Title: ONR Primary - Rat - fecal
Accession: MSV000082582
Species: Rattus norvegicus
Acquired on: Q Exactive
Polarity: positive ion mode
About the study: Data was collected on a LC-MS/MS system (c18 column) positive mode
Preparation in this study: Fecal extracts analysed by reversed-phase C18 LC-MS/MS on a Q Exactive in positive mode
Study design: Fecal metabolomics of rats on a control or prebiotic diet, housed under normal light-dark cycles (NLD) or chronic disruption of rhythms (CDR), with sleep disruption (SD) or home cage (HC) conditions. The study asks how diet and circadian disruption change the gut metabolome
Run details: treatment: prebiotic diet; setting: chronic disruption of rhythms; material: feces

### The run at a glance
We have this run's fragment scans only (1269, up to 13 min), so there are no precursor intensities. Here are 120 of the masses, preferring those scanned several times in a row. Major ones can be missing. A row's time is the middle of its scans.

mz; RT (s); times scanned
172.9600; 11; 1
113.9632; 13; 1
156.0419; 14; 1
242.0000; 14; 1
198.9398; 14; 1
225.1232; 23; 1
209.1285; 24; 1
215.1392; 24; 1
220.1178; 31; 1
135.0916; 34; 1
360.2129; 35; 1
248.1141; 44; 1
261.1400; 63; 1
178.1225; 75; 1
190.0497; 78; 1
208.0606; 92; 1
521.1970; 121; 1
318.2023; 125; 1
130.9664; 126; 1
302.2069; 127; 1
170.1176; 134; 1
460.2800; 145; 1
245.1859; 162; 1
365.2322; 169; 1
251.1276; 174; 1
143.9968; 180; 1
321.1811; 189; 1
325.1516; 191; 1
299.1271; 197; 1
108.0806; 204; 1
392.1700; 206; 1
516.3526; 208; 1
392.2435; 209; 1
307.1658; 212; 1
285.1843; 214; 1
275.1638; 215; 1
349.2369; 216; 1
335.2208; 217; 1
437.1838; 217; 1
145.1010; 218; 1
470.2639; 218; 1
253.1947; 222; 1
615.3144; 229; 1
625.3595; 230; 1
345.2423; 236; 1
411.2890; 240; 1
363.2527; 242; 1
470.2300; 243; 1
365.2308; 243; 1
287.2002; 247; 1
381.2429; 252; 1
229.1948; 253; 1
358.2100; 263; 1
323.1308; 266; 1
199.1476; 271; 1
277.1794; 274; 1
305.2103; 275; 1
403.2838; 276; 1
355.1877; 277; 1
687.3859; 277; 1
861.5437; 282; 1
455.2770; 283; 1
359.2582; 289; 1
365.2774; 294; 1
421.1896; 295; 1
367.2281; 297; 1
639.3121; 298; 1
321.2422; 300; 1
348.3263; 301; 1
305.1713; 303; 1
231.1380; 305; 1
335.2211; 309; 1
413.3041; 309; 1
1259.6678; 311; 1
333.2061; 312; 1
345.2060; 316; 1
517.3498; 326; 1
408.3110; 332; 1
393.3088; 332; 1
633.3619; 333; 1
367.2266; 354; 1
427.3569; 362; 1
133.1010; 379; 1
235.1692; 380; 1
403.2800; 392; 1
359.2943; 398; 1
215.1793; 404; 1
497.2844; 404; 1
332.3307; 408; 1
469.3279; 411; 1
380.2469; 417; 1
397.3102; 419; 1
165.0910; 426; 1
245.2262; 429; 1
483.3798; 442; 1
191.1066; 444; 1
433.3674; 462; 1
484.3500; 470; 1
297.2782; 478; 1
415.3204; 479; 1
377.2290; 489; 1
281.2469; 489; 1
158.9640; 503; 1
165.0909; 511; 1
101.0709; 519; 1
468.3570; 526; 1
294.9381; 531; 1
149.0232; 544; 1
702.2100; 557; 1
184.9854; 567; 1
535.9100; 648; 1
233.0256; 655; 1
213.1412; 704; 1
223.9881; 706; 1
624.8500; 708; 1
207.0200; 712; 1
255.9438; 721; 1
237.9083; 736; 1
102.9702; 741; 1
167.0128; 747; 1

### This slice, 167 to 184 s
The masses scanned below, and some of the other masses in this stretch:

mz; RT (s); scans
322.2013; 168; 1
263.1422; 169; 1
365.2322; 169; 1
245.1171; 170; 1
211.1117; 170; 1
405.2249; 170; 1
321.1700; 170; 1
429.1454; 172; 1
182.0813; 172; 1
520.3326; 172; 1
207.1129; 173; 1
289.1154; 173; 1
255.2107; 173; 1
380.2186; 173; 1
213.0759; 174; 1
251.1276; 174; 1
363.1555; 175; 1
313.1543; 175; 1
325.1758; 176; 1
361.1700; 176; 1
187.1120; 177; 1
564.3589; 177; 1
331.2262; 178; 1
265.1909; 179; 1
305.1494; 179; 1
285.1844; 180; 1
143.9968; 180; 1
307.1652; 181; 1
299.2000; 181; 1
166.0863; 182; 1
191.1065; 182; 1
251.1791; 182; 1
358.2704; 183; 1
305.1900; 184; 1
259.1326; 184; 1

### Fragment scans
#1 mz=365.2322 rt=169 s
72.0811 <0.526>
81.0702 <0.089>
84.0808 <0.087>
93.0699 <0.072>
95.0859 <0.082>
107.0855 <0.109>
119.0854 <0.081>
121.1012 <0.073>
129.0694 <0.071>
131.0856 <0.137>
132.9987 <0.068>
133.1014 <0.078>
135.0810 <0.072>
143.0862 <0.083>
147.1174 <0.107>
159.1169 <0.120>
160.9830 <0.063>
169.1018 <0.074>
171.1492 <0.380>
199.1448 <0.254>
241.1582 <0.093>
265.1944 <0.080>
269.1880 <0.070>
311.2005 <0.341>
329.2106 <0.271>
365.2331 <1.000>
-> Neutral losses: 2 H2O to 329.2106, 3 H2O to 311.2005. By mass alone: 171.1492 C9H19N2O+, 169.1018 C13H13+, 159.1169 C12H15+, 147.1174 C11H15+, 143.0862 C11H11+, 135.0810 C9H11O+, 133.1014 C10H13+, 131.0856 C10H11+, 129.0694 C10H9+, 121.1012 C9H13+, 119.0854 C9H11+, 107.0855 C8H11+, 95.0859 C7H11+, 93.0699 C7H9+, 84.0808 C5H10N+, 81.0702 C6H9+, 72.0811 C4H10N+. Commonly read as 84.0808 (lysine or pipecolate immonium), though other structures fit.

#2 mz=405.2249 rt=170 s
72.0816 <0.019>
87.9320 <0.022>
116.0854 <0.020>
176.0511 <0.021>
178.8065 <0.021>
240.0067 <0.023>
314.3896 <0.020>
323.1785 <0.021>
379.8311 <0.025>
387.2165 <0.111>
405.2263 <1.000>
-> Ion formula C21H34NaO6+; adduct and structure open. A better scan would help confirm this.

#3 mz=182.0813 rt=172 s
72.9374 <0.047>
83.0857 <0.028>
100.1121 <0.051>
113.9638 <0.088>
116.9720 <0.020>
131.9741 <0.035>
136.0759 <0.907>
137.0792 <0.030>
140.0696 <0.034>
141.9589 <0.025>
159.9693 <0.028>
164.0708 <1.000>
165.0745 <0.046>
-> Ion C9H12NO3+, likely [M+H]+ of C9H11NO3; structure open.
Possible structures for C9H11NO3 [M+H]+ (probability): Tyrosine, NC(Cc1ccc(O)cc1)C(=O)O (0.13) | other (0.87)
Peaks: m/z 164.0708 C9H10NO2+ | m/z 136.0759 C8H10NO+

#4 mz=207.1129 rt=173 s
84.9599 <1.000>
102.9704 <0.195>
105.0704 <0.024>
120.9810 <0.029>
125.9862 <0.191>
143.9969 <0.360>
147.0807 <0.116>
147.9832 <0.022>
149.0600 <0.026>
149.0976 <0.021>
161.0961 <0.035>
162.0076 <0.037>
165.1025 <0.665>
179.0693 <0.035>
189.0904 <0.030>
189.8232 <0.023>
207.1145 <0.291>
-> Probably not a sample metabolite as such: calcium adduct ion, CaC5H19N4O2+.

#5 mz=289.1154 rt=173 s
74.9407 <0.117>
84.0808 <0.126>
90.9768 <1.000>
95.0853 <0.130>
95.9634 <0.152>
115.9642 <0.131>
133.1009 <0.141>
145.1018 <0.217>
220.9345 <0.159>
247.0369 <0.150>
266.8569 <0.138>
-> Ion formula C13H18N2NaO4+; adduct and structure open. Another ion of the same compound would help confirm this.

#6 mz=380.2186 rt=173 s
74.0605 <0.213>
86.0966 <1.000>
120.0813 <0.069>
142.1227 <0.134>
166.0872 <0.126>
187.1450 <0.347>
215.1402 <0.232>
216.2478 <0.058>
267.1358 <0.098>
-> Tentatively Ile-Thr-Phe, CCC(C)C(N)C(=O)NC(C(=O)NC(Cc1ccccc1)C(=O)O)C(C)O or a related isomer (C19H29N3O5, [M+H]+).
Peaks: m/z 187.1450 C9H19N2O2+ | m/z 166.0872 C9H12NO2+ | m/z 142.1227 C8H16NO+ | m/z 120.0813 C8H10N+ | m/z 86.0966 C5H12N+ | m/z 74.0605 C3H8NO+

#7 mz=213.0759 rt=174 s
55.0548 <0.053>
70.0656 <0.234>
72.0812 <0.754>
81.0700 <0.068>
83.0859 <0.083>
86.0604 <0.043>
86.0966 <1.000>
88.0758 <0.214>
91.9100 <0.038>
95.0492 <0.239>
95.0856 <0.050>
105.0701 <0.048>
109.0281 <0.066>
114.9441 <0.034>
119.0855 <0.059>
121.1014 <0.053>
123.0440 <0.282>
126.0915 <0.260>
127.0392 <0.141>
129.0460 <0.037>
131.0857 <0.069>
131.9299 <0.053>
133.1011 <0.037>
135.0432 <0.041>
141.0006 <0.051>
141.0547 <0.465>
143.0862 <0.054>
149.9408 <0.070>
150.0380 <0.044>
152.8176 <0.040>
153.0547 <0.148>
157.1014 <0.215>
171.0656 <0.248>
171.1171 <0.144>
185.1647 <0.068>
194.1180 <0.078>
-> Neutral losses: C2H2O to 171.0656, C2H4O2 to 153.0547. By mass alone: 153.0547 C8H9O3+, 143.0862 C11H11+, 141.0547 C7H9O3+, 127.0392 C6H7O3+, 123.0440 C7H7O2+, 95.0492 C6H7O+, 83.0859 C6H11+, 81.0700 C6H9+, 70.0656 C4H8N+, 55.0548 C4H7+. Commonly read as 70.0656 (proline immonium), though other structures fit.

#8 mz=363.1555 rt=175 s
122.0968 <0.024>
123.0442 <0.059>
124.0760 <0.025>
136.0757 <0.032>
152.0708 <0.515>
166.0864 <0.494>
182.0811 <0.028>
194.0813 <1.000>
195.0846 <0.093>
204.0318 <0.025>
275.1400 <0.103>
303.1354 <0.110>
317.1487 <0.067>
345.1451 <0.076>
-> Tentative composition C18H23N2O6+.
Peaks: m/z 345.1451 C18H21N2O5+ | m/z 317.1487 C17H21N2O4+ | m/z 303.1354 C16H19N2O4+ | m/z 275.1400 C15H19N2O3+ | m/z 194.0813 C10H12NO3+ | m/z 166.0864 C9H12NO2+ | m/z 152.0708 C8H10NO2+ | m/z 123.0442 C7H7O2+

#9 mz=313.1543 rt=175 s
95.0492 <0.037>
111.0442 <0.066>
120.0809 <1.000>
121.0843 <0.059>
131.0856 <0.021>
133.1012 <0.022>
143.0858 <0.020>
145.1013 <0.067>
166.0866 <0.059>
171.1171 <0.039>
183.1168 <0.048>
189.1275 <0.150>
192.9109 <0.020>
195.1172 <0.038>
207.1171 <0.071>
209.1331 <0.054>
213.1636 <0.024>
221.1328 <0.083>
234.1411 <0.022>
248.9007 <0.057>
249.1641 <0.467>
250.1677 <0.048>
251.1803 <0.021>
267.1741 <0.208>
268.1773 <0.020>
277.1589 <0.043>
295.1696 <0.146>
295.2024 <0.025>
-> Likely Phe-Phe, NC(Cc1ccccc1)C(=O)NC(Cc1ccccc1)C(=O)O or a close isomer (C18H20N2O3, [M+H]+).
Peaks: m/z 221.1328 C17H17+ | m/z 209.1331 C16H17+ | m/z 207.1171 C16H15+ | m/z 189.1275 C13H17O+ | m/z 183.1168 C14H15+ | m/z 166.0866 C9H12NO2+ | m/z 145.1013 C11H13+ | m/z 120.0809 C8H10N+ | m/z 111.0442 C6H7O2+

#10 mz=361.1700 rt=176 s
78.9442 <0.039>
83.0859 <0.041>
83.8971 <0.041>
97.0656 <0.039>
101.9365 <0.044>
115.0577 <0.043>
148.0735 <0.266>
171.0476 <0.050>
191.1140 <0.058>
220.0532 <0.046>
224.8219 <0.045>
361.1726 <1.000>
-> By mass alone: 97.0656 C6H9O+, 83.0859 C6H11+.

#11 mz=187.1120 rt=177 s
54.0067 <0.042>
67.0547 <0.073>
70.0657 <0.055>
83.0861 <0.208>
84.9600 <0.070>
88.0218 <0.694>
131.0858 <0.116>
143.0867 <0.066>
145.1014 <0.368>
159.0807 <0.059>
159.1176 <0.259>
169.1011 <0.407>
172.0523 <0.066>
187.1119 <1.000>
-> Ion formula C13H15O+; adduct and structure open. A better scan would help confirm this.
Peaks: m/z 187.1119 precursor | m/z 169.1011 C13H13+ | m/z 159.1176 C12H15+ | m/z 159.0807 C11H11O+ | m/z 145.1014 C11H13+ | m/z 131.0858 C10H11+ | m/z 83.0861 C6H11+ | m/z 67.0547 C5H7+

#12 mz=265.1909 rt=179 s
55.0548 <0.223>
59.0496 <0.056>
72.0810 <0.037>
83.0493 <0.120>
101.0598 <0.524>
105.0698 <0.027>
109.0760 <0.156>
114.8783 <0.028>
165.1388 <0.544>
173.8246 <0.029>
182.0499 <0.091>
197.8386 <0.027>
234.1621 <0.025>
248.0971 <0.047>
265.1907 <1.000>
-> Tentative composition C15H25N2O2+.
Peaks: m/z 265.1907 precursor | m/z 165.1388 C10H17N2+ | m/z 109.0760 C6H9N2+ | m/z 105.0698 C8H9+ | m/z 101.0598 C5H9O2+ | m/z 83.0493 C5H7O+ | m/z 72.0810 C4H10N+ | m/z 59.0496 C3H7O+ | m/z 55.0548 C4H7+

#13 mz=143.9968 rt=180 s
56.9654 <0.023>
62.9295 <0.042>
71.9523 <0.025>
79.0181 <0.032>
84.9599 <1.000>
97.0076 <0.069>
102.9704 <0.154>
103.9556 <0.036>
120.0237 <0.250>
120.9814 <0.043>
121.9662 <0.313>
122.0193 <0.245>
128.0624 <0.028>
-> Reads as inorganic or metal-containing ion. A better scan would help confirm this.

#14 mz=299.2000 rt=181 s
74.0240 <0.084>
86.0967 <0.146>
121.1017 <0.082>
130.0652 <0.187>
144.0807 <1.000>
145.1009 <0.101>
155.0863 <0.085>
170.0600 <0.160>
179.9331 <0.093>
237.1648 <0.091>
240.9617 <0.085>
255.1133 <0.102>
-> By mass alone: 155.0863 C12H11+, 145.1009 C11H13+, 121.1017 C9H13+, 86.0967 C5H12N+, 74.0240 C2H4NO2+.

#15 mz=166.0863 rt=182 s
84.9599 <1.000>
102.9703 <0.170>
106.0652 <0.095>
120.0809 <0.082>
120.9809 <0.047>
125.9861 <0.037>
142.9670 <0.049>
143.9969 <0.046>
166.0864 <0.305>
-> Ion formula C9H12NO2+; adduct and structure open. Much of the strong signal is not assigned to this ion.

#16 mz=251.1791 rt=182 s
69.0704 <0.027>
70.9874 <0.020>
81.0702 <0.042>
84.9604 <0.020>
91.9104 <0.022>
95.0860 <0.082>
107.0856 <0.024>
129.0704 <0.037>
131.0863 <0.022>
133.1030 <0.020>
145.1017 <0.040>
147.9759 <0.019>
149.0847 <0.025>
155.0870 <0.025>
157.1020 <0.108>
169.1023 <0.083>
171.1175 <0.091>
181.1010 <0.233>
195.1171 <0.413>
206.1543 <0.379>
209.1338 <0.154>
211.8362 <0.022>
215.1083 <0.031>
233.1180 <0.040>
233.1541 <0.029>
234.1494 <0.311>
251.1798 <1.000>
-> Tentative composition C19H23+.
Peaks: m/z 251.1798 precursor | m/z 195.1171 C15H15+ | m/z 181.1010 C14H13+ | m/z 171.1175 C13H15+ | m/z 169.1023 C13H13+ | m/z 157.1020 C12H13+ | m/z 145.1017 C11H13+ | m/z 131.0863 C10H11+ | m/z 129.0704 C10H9+ | m/z 107.0856 C8H11+ | m/z 95.0860 C7H11+ | m/z 81.0702 C6H9+ | m/z 69.0704 C5H9+

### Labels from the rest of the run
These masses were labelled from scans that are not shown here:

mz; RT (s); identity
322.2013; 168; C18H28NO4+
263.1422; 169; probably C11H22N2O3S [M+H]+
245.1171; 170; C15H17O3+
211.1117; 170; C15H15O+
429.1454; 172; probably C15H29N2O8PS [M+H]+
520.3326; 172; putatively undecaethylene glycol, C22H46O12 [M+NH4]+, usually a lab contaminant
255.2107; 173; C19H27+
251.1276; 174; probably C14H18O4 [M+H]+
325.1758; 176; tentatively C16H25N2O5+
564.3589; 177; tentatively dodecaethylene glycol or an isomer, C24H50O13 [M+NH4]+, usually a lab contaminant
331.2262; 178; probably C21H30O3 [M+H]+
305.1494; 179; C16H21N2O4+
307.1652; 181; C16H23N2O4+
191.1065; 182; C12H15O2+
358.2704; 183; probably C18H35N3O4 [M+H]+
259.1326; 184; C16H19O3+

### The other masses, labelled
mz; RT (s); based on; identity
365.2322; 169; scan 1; unknown
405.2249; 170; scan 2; probably C21H34NaO6+
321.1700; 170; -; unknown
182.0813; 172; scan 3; probably C9H11NO3 [M+H]+
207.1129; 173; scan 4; probably a calcium adduct ion
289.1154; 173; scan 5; probably C13H18N2NaO4+
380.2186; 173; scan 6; tentatively Ile-Thr-Phe or an isomer, C19H29N3O5 [M+H]+
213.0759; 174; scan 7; unknown
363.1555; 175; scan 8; tentatively C18H23N2O6+
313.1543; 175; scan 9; likely Phe-Phe or an isomer, C18H20N2O3 [M+H]+
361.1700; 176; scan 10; unknown
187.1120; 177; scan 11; probably C13H15O+
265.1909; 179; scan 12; tentatively C15H25N2O2+
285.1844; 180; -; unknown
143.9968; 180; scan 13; probably an inorganic or metal-containing ion
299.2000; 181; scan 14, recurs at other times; unknown (perhaps background, or a peak's tail)
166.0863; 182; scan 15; probably C9H12NO2+ (the spectrum may be mixed)
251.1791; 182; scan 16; tentatively C19H23+
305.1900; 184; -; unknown